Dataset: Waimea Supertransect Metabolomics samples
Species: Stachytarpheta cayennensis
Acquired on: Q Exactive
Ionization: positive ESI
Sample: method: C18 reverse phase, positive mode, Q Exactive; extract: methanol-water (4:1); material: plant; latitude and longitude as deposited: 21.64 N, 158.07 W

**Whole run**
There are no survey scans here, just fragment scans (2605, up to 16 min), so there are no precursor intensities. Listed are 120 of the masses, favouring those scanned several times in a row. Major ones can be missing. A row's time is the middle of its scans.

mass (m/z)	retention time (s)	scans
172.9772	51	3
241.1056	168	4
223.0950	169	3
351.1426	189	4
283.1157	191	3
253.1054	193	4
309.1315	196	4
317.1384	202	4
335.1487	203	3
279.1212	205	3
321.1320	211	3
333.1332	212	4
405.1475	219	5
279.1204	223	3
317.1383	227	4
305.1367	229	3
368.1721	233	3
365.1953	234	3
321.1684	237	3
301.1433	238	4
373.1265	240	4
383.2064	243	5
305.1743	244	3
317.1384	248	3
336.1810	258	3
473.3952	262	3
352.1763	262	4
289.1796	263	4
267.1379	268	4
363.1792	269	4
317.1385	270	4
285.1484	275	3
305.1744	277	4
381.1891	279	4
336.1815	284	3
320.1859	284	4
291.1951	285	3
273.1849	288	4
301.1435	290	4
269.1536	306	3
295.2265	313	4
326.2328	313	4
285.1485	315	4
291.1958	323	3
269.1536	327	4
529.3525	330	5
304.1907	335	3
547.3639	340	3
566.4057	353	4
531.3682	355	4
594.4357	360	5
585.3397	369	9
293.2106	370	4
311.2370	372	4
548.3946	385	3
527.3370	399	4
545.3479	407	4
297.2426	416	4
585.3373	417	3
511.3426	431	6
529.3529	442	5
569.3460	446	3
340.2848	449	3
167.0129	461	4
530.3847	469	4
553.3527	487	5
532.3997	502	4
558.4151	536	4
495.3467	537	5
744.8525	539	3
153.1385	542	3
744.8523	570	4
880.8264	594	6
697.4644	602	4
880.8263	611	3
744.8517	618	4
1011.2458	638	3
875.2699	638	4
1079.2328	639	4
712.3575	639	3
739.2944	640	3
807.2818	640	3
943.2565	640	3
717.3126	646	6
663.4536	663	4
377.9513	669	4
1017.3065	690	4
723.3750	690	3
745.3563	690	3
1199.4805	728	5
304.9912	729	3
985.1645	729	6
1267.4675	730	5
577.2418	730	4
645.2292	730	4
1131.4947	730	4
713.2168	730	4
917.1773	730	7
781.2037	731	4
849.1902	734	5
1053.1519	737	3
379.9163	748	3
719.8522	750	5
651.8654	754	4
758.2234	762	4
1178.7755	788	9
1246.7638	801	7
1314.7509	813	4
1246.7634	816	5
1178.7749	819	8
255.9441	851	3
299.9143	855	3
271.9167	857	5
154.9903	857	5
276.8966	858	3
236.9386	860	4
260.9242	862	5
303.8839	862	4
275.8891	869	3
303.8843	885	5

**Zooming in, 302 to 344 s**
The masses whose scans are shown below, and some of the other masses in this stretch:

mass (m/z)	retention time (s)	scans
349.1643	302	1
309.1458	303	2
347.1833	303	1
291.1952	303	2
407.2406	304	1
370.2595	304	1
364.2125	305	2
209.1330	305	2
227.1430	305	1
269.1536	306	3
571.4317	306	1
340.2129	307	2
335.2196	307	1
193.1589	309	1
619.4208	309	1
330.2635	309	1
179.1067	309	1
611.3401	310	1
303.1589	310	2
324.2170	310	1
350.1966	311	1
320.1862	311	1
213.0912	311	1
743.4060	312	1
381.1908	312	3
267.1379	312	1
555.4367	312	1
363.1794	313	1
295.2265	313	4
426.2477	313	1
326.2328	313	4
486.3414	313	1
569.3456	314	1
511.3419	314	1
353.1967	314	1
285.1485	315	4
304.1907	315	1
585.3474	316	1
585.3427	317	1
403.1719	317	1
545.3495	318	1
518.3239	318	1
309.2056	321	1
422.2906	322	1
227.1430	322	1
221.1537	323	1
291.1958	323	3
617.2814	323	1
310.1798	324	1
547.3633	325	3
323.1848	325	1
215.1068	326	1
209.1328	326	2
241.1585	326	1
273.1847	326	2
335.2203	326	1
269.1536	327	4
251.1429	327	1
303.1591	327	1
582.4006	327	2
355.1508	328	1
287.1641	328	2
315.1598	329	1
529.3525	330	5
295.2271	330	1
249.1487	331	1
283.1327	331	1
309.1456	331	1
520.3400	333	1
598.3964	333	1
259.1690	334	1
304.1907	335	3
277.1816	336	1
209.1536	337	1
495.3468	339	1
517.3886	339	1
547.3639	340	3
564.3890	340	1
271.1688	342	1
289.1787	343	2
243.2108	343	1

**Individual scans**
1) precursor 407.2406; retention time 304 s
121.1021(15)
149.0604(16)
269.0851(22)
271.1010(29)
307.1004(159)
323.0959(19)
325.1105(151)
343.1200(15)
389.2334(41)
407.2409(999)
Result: Low-mass fragments fit 121.1021 C9H13+.

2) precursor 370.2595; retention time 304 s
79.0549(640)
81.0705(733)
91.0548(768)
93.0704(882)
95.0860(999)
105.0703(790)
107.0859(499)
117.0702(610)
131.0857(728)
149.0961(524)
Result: The ion is C20H36NO5+.
Peak assignments:
- m/z 79.0549 C6H7+
- m/z 81.0705 C6H9+
- m/z 91.0548 C7H7+
- m/z 93.0704 C7H9+
- m/z 95.0860 C7H11+
- m/z 105.0703 C8H9+
- m/z 107.0859 C8H11+
- m/z 117.0702 C9H9+
- m/z 131.0857 C10H11+
- m/z 149.0961 C10H13O+

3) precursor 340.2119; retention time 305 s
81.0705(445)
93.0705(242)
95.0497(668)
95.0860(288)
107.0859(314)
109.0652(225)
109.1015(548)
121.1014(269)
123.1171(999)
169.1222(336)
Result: Ion C18H30NO5+, likely [M+NH4]+ of C18H26O5; structure open.
Peak assignments:
- m/z 81.0705 C6H9+
- m/z 93.0705 C7H9+
- m/z 95.0497 C6H7O+
- m/z 95.0860 C7H11+
- m/z 107.0859 C8H11+
- m/z 109.0652 C7H9O+
- m/z 109.1015 C8H13+
- m/z 121.1014 C9H13+
- m/z 123.1171 C9H15+
- m/z 169.1222 C10H17O2+

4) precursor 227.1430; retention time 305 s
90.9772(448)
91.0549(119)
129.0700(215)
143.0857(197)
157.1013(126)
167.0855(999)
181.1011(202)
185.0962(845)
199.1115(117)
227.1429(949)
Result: The ion is C16H19O+.
Peak assignments:
- m/z 91.0549 C7H7+
- m/z 129.0700 C10H9+
- m/z 143.0857 C11H11+
- m/z 157.1013 C12H13+
- m/z 167.0855 C13H11+
- m/z 181.1011 C14H13+
- m/z 185.0962 C13H13O+
- m/z 199.1115 C14H15O+
- m/z 227.1429 C16H19O+ precursor

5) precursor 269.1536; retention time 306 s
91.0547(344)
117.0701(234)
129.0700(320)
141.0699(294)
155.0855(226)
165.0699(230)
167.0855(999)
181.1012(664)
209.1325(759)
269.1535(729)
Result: The ion is C18H21O2+.
Peak assignments:
- m/z 91.0547 C7H7+
- m/z 117.0701 C9H9+
- m/z 129.0700 C10H9+
- m/z 141.0699 C11H9+
- m/z 155.0855 C12H11+
- m/z 165.0699 C13H9+
- m/z 167.0855 C13H11+
- m/z 181.1012 C14H13+
- m/z 209.1325 C16H17+
- m/z 269.1535 C18H21O2+ precursor

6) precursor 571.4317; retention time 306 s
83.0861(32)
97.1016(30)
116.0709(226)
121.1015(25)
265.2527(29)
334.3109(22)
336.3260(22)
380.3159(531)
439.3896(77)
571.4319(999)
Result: Tentative formulas, best first: C31H59N2O7+ 0.65. Assuming C31H59N2O7+: peaks explained: 439.3896 C26H51N2O3+, 380.3159 C23H42NO3+, 336.3260 C22H42NO+, 334.3109 C22H40NO+, 265.2527 C18H33O+, 121.1015 C9H13+, 116.0709 C5H10NO2+, 97.1016 C7H13+, 83.0861 C6H11+. Losses from the precursor: C5H8O4 to 439.3896.

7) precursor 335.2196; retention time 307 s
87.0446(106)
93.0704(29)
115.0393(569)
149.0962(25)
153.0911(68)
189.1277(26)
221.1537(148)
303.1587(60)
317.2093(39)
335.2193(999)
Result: Ion C18H32NaO4+, likely [M+Na]+ of C18H32O4; structure open. Another ion of the same compound would help confirm this.
Peak assignments:
- m/z 87.0446 C4H7O2+
- m/z 93.0704 C7H9+
- m/z 115.0393 C5H7O3+
- m/z 149.0962 C10H13O+
- m/z 153.0911 C9H13O2+
- m/z 221.1537 C14H21O2+
- m/z 317.2093 C18H30NaO3+
- m/z 335.2193 C18H32NaO4+ precursor

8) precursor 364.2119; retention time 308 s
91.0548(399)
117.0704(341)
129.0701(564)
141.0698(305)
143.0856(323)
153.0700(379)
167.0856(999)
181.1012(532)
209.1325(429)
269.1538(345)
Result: Ion C20H30NO5+, likely [M+NH4]+ of C20H26O5; structure open.
Peak assignments:
- m/z 91.0548 C7H7+
- m/z 117.0704 C9H9+
- m/z 129.0701 C10H9+
- m/z 141.0698 C11H9+
- m/z 143.0856 C11H11+
- m/z 153.0700 C12H9+
- m/z 167.0856 C13H11+
- m/z 181.1012 C14H13+
- m/z 269.1538 C18H21O2+

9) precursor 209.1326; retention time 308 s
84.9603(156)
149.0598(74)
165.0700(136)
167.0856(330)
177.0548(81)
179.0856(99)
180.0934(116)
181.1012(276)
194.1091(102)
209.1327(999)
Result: Reads as calcium adduct ion (CaC10H21N2+).

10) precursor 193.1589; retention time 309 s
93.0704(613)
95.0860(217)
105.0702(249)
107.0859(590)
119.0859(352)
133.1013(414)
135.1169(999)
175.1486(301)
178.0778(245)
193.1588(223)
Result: The ion is C13H21O+.
Peak assignments:
- m/z 93.0704 C7H9+
- m/z 95.0860 C7H11+
- m/z 105.0702 C8H9+
- m/z 107.0859 C8H11+
- m/z 119.0859 C9H11+
- m/z 133.1013 C10H13+
- m/z 135.1169 C10H15+
- m/z 175.1486 C13H19+
- m/z 193.1588 C13H21O+ precursor

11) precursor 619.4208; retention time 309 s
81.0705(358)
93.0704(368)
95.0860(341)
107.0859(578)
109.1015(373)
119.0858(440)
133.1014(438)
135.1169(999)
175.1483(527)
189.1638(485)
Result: The ion is C36H59O8+.
Peak assignments:
- m/z 81.0705 C6H9+
- m/z 93.0704 C7H9+
- m/z 95.0860 C7H11+
- m/z 107.0859 C8H11+
- m/z 109.1015 C8H13+
- m/z 119.0858 C9H11+
- m/z 133.1014 C10H13+
- m/z 135.1169 C10H15+
- m/z 175.1483 C13H19+
- m/z 189.1638 C14H21+

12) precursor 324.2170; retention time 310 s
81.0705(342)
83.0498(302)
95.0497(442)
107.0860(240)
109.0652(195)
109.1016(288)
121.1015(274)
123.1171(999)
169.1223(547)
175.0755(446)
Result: The ion is C18H30NO4+.
Peak assignments:
- m/z 81.0705 C6H9+
- m/z 83.0498 C5H7O+
- m/z 95.0497 C6H7O+
- m/z 107.0860 C8H11+
- m/z 109.0652 C7H9O+
- m/z 109.1016 C8H13+
- m/z 121.1015 C9H13+
- m/z 123.1171 C9H15+
- m/z 169.1223 C10H17O2+
- m/z 175.0755 C11H11O2+

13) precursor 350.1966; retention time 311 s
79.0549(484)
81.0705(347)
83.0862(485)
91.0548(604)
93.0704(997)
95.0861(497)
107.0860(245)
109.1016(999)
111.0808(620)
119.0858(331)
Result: Ion C19H28NO5+, likely [M+NH4]+ of C19H24O5; structure open.
Peak assignments:
- m/z 79.0549 C6H7+
- m/z 81.0705 C6H9+
- m/z 83.0862 C6H11+
- m/z 91.0548 C7H7+
- m/z 93.0704 C7H9+
- m/z 95.0861 C7H11+
- m/z 107.0860 C8H11+
- m/z 109.1016 C8H13+
- m/z 111.0808 C7H11O+
- m/z 119.0858 C9H11+

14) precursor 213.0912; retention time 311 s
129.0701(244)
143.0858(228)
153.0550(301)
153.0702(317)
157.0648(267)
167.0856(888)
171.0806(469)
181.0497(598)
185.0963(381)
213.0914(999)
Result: The ion is C14H13O2+.
Peak assignments:
- m/z 129.0701 C10H9+
- m/z 143.0858 C11H11+
- m/z 153.0702 C12H9+
- m/z 157.0648 C11H9O+
- m/z 167.0856 C13H11+
- m/z 171.0806 C12H11O+
- m/z 185.0963 C13H13O+
- m/z 213.0914 C14H13O2+ precursor

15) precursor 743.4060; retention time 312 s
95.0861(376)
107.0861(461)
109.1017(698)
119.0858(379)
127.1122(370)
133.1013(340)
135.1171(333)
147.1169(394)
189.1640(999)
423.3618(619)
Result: Tentative formulas, best first: C47H55N2O6+ 0.12. Low-mass fragments fit 147.1169 C11H15+, 135.1171 C10H15+, 133.1013 C10H13+, 127.1122 C8H15O+, 119.0858 C9H11+, 109.1017 C8H13+, 107.0861 C8H11+, 95.0861 C7H11+.

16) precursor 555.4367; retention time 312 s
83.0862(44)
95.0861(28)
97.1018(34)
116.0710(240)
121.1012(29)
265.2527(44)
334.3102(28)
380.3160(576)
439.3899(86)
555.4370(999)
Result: The ion is C31H59N2O6+.
Peak assignments:
- m/z 83.0862 C6H11+
- m/z 95.0861 C7H11+
- m/z 97.1018 C7H13+
- m/z 116.0710 C5H10NO2+
- m/z 121.1012 C9H13+
- m/z 265.2527 C18H33O+
- m/z 334.3102 C22H40NO+
- m/z 380.3160 C23H42NO3+
- m/z 439.3899 C26H51N2O3+
- m/z 555.4370 C31H59N2O6+ precursor

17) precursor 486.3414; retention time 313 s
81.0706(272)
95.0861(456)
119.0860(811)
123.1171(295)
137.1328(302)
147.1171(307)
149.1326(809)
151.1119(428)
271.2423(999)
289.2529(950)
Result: Best ion formula, uncertain: C26H48NO7+.
Peak assignments:
- m/z 81.0706 C6H9+
- m/z 95.0861 C7H11+
- m/z 119.0860 C9H11+
- m/z 123.1171 C9H15+
- m/z 137.1328 C10H17+
- m/z 147.1171 C11H15+
- m/z 149.1326 C11H17+
- m/z 151.1119 C10H15O+
- m/z 289.2529 C20H33O+

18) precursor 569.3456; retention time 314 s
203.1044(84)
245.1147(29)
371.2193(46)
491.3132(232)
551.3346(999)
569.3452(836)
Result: Best ion formula, uncertain: C32H50NaO7+.
Peak assignments:
- m/z 203.1044 C11H16NaO2+
- m/z 371.2193 C21H32NaO4+
- m/z 491.3132 C30H44NaO4+
- m/z 551.3346 C32H48NaO6+
- m/z 569.3452 C32H50NaO7+ precursor

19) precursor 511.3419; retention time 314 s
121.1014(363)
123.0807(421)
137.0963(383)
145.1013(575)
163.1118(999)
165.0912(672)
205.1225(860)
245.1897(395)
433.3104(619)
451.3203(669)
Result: The ion is C32H47O5+.
Peak assignments:
- m/z 121.1014 C9H13+
- m/z 123.0807 C8H11O+
- m/z 137.0963 C9H13O+
- m/z 145.1013 C11H13+
- m/z 163.1118 C11H15O+
- m/z 165.0912 C10H13O2+
- m/z 205.1225 C13H17O2+
- m/z 245.1897 C17H25O+
- m/z 433.3104 C30H41O2+
- m/z 451.3203 C30H43O3+

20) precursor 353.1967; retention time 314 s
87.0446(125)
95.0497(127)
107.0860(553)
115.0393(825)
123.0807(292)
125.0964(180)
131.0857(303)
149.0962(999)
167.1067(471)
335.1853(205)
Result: Best ion formula, uncertain: C19H29O6+.
Peak assignments:
- m/z 87.0446 C4H7O2+
- m/z 95.0497 C6H7O+
- m/z 107.0860 C8H11+
- m/z 115.0393 C5H7O3+
- m/z 123.0807 C8H11O+
- m/z 125.0964 C8H13O+
- m/z 131.0857 C10H11+
- m/z 149.0962 C10H13O+
- m/z 167.1067 C10H15O2+
- m/z 335.1853 C19H27O5+

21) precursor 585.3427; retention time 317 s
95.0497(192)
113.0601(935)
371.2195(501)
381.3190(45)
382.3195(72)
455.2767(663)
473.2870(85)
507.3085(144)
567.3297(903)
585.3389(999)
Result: Low-mass fragments fit 113.0601 C6H9O2+, 95.0497 C6H7O+.

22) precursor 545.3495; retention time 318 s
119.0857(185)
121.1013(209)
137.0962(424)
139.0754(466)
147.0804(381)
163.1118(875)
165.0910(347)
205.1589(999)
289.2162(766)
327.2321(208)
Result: Tentative formulas, best first: C32H49O7+ 0.24. Low-mass fragments fit 137.0962 C9H13O+, 121.1013 C9H13+, 119.0857 C9H11+.

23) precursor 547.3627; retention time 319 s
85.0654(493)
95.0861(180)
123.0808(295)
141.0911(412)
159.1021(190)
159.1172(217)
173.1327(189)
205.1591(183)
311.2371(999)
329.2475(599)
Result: Best ion formula, uncertain: C32H51O7+.
Peak assignments:
- m/z 85.0654 C5H9O+
- m/z 95.0861 C7H11+
- m/z 123.0808 C8H11O+
- m/z 141.0911 C8H13O2+
- m/z 159.1021 C8H15O3+
- m/z 159.1172 C12H15+
- m/z 173.1327 C13H17+
- m/z 205.1591 C14H21O+
- m/z 311.2371 C22H31O+
- m/z 329.2475 C22H33O2+

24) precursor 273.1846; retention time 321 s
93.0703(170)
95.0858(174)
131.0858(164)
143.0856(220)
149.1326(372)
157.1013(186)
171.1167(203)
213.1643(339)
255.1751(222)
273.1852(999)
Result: The ion is C18H25O2+.
Peak assignments:
- m/z 93.0703 C7H9+
- m/z 95.0858 C7H11+
- m/z 131.0858 C10H11+
- m/z 143.0856 C11H11+
- m/z 149.1326 C11H17+
- m/z 157.1013 C12H13+
- m/z 171.1167 C13H15+
- m/z 213.1643 C16H21+
- m/z 255.1751 C18H23O+
- m/z 273.1852 C18H25O2+ precursor

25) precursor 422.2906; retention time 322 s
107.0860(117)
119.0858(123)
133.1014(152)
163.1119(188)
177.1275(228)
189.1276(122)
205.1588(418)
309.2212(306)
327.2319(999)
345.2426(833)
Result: Level 3: related to the [M+NH4]+ ion of 2(3H)-Furanone, 5-[4-[1-(acetyloxy)-4-oxo-5-[(2Z)-2-penten-1-yl]-2-cyclopenten-1-yl]butyl]dihydro-, CCC=CCC1C(=O)C=CC1(CCCCC1CCC(=O)O1)OC(C)=O, with +C4H8 (+56.0626 Da). Ion C24H40NO5+, neutral C24H36O5. Treat the relationship as a lead only.
Peak assignments:
- m/z 107.0860 C8H11+
- m/z 119.0858 C9H11+
- m/z 133.1014 C10H13+
- m/z 163.1119 C11H15O+
- m/z 177.1275 C12H17O+
- m/z 189.1276 C13H17O+
- m/z 205.1588 C14H21O+
- m/z 309.2212 C22H29O+
- m/z 327.2319 C22H31O2+
- m/z 345.2426 C22H33O3+

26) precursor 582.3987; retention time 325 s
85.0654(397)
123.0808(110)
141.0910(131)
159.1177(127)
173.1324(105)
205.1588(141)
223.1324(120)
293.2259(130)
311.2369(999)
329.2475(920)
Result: Ion C32H56NO8+, likely [M+NH4]+ of C32H52O8; structure open.
Peak assignments:
- m/z 85.0654 C5H9O+
- m/z 123.0808 C8H11O+
- m/z 141.0910 C8H13O2+
- m/z 159.1177 C12H15+
- m/z 173.1324 C13H17+
- m/z 205.1588 C14H21O+
- m/z 223.1324 C13H19O3+
- m/z 293.2259 C22H29+
- m/z 311.2369 C22H31O+
- m/z 329.2475 C22H33O2+

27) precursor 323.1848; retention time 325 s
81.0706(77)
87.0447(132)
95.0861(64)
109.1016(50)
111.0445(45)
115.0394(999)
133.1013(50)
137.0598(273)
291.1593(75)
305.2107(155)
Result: Ion C18H27O5+, likely [M+H]+ of C18H26O5; structure open.
Peak assignments:
- m/z 81.0706 C6H9+
- m/z 87.0447 C4H7O2+
- m/z 95.0861 C7H11+
- m/z 109.1016 C8H13+
- m/z 111.0445 C6H7O2+
- m/z 115.0394 C5H7O3+
- m/z 133.1013 C10H13+
- m/z 137.0598 C8H9O2+
- m/z 291.1593 C17H23O4+

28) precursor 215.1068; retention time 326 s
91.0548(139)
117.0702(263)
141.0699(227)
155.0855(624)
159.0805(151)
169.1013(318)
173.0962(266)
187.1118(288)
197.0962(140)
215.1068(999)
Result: The ion is C14H15O2+.
Peak assignments:
- m/z 91.0548 C7H7+
- m/z 117.0702 C9H9+
- m/z 141.0699 C11H9+
- m/z 155.0855 C12H11+
- m/z 159.0805 C11H11O+
- m/z 169.1013 C13H13+
- m/z 173.0962 C12H13O+
- m/z 187.1118 C13H15O+
- m/z 197.0962 C14H13O+
- m/z 215.1068 C14H15O2+ precursor

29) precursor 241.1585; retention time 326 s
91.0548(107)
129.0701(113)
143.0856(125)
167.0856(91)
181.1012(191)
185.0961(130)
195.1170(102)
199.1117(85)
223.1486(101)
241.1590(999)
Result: The ion is C17H21O+.
Peak assignments:
- m/z 91.0548 C7H7+
- m/z 129.0701 C10H9+
- m/z 143.0856 C11H11+
- m/z 167.0856 C13H11+
- m/z 181.1012 C14H13+
- m/z 185.0961 C13H13O+
- m/z 195.1170 C15H15+
- m/z 199.1117 C14H15O+
- m/z 223.1486 C17H19+
- m/z 241.1590 C17H21O+ precursor

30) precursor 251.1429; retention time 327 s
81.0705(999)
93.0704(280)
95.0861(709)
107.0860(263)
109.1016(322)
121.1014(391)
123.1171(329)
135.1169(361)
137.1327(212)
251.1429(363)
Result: Best ion formula, uncertain: C18H19O+.
Peak assignments:
- m/z 81.0705 C6H9+
- m/z 93.0704 C7H9+
- m/z 95.0861 C7H11+
- m/z 107.0860 C8H11+
- m/z 109.1016 C8H13+
- m/z 121.1014 C9H13+
- m/z 135.1169 C10H15+
- m/z 251.1429 C18H19O+ precursor

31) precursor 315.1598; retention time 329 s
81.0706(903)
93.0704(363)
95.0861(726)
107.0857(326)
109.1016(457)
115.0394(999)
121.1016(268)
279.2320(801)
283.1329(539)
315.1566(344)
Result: The ion is C19H23O4+.
Peak assignments:
- m/z 81.0706 C6H9+
- m/z 93.0704 C7H9+
- m/z 95.0861 C7H11+
- m/z 107.0857 C8H11+
- m/z 109.1016 C8H13+
- m/z 115.0394 C5H7O3+
- m/z 121.1016 C9H13+
- m/z 283.1329 C18H19O3+
- m/z 315.1566 C19H23O4+ precursor

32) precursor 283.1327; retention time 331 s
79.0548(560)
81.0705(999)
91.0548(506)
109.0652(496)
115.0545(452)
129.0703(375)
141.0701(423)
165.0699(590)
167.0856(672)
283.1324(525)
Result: The ion is C18H19O3+.
Peak assignments:
- m/z 79.0548 C6H7+
- m/z 81.0705 C6H9+
- m/z 91.0548 C7H7+
- m/z 109.0652 C7H9O+
- m/z 115.0545 C9H7+
- m/z 129.0703 C10H9+
- m/z 141.0701 C11H9+
- m/z 165.0699 C13H9+
- m/z 167.0856 C13H11+
- m/z 283.1324 C18H19O3+ precursor

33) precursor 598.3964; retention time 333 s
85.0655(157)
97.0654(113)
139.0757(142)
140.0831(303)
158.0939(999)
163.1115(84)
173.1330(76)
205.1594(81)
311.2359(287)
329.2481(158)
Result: Low-mass fragments fit 173.1330 C13H17+, 97.0654 C6H9O+, 85.0655 C5H9O+.

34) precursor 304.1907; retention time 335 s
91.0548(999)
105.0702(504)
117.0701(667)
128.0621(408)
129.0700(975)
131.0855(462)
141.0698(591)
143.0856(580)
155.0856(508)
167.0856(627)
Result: Ion C18H26NO3+, likely [M+NH4]+ of C18H22O3; structure open.
Peak assignments:
- m/z 91.0548 C7H7+
- m/z 105.0702 C8H9+
- m/z 117.0701 C9H9+
- m/z 128.0621 C10H8+•
- m/z 129.0700 C10H9+
- m/z 131.0855 C10H11+
- m/z 141.0698 C11H9+
- m/z 143.0856 C11H11+
- m/z 155.0856 C12H11+
- m/z 167.0856 C13H11+

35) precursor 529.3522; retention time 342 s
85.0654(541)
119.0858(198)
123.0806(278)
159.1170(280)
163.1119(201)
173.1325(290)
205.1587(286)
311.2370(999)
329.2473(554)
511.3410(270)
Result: This mass peaks at the same time as that of scan 26, and the two masses fit one molecule, C32H52O8, as [M+NH4]+ there and [M+H-2H2O]+ here. That would make the ion C32H49O6+.
Peak assignments:
- m/z 85.0654 C5H9O+
- m/z 119.0858 C9H11+
- m/z 123.0806 C8H11O+
- m/z 159.1170 C12H15+
- m/z 163.1119 C11H15O+
- m/z 173.1325 C13H17+
- m/z 205.1587 C14H21O+
- m/z 311.2370 C22H31O+
- m/z 329.2473 C22H33O2+
- m/z 511.3410 C32H47O5+

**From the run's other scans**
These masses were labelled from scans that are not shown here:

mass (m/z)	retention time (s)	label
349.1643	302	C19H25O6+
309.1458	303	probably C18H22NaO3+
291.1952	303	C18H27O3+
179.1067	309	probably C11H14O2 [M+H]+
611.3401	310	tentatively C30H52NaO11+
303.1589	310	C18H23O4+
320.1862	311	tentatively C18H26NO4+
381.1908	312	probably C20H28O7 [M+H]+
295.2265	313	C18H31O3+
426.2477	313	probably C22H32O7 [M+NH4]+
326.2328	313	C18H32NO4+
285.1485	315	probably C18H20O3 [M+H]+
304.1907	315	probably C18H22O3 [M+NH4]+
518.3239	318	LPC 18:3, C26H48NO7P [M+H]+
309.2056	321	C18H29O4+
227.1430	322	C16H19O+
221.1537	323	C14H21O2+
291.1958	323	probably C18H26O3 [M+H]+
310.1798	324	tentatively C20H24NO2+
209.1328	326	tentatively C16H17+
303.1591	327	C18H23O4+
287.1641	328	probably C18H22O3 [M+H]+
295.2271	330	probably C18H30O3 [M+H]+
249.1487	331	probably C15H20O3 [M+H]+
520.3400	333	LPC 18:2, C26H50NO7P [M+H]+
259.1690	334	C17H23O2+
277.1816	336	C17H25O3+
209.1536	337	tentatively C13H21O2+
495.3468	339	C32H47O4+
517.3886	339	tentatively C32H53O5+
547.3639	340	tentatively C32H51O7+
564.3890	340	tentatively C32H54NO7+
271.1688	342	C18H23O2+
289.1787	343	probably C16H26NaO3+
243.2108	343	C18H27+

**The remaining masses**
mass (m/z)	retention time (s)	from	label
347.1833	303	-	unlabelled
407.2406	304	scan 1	unlabelled
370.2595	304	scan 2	C20H36NO5+
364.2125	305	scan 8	probably C20H26O5 [M+NH4]+
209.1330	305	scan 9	probably a calcium adduct ion
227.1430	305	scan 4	C16H19O+
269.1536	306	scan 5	C18H21O2+
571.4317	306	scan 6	unlabelled
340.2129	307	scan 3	probably C18H26O5 [M+NH4]+
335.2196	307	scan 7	probably C18H32O4 [M+Na]+
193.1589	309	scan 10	C13H21O+
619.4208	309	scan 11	C36H59O8+
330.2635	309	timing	probably [M+NH4]+ of the molecule that gives 335.2196 (C18H32O4)
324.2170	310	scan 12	C18H30NO4+
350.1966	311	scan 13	probably C19H24O5 [M+NH4]+
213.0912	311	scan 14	C14H13O2+
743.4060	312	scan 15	unlabelled
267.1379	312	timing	probably [M+H-H2O]+ of the molecule that gives 285.1485 (C18H20O3)
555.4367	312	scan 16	C31H59N2O6+
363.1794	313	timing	probably [M+H-H2O]+ of the molecule that gives 381.1908 (C20H28O7)
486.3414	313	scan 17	tentatively C26H48NO7+
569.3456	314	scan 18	tentatively C32H50NaO7+
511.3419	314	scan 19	C32H47O5+
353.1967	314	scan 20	tentatively C19H29O6+
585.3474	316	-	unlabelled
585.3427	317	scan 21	unlabelled
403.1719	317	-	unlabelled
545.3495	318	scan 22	unlabelled
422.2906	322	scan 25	probably C24H36O5 [M+NH4]+
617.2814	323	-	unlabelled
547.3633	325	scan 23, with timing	probably [M+H-H2O]+ of the molecule that gives 582.4006 (C32H52O8)
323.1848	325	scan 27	probably C18H26O5 [M+H]+
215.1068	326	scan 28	C14H15O2+
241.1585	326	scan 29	C17H21O+
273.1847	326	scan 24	C18H25O2+
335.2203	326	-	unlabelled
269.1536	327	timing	probably [M+H-H2O]+ of the molecule that gives 287.1641 (C18H22O3)
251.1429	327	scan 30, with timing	probably [M+H-2H2O]+ of the molecule that gives 287.1641 (C18H22O3)
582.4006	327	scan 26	probably C32H52O8 [M+NH4]+
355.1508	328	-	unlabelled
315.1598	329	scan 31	C19H23O4+
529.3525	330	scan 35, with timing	probably [M+H-2H2O]+ of the molecule that gives 582.4006 (C32H52O8)
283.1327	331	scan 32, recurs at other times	C18H19O3+ (perhaps background, or a peak's tail)
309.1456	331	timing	probably [M+Na]+ of the molecule that gives 304.1907 (C18H22O3)
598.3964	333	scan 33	unlabelled
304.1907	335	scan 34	probably C18H22O3 [M+NH4]+

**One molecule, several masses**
- At 307 s, 2 masses probably come from one molecule, C18H32O4: 335.2196 [M+Na]+ and 330.2635 [M+NH4]+.
- At 312 s, 2 masses probably come from one molecule, C20H28O7: 381.1908 [M+H]+ and 363.1794 [M+H-H2O]+.
- At 315 s, 2 masses probably come from one molecule, C18H20O3: 285.1485 [M+H]+ and 267.1379 [M+H-H2O]+.
- At 327 s, 3 masses probably come from one molecule, C32H52O8: 582.4006 [M+NH4]+, 547.3633 [M+H-H2O]+ and 529.3525 [M+H-2H2O]+.
- At 328 s, 3 masses probably come from one molecule, C18H22O3: 287.1641 [M+H]+, 269.1536 [M+H-H2O]+ and 251.1429 [M+H-2H2O]+.
- At 335 s, 2 masses probably come from one molecule, C18H22O3: 304.1907 [M+NH4]+ and 309.1456 [M+Na]+.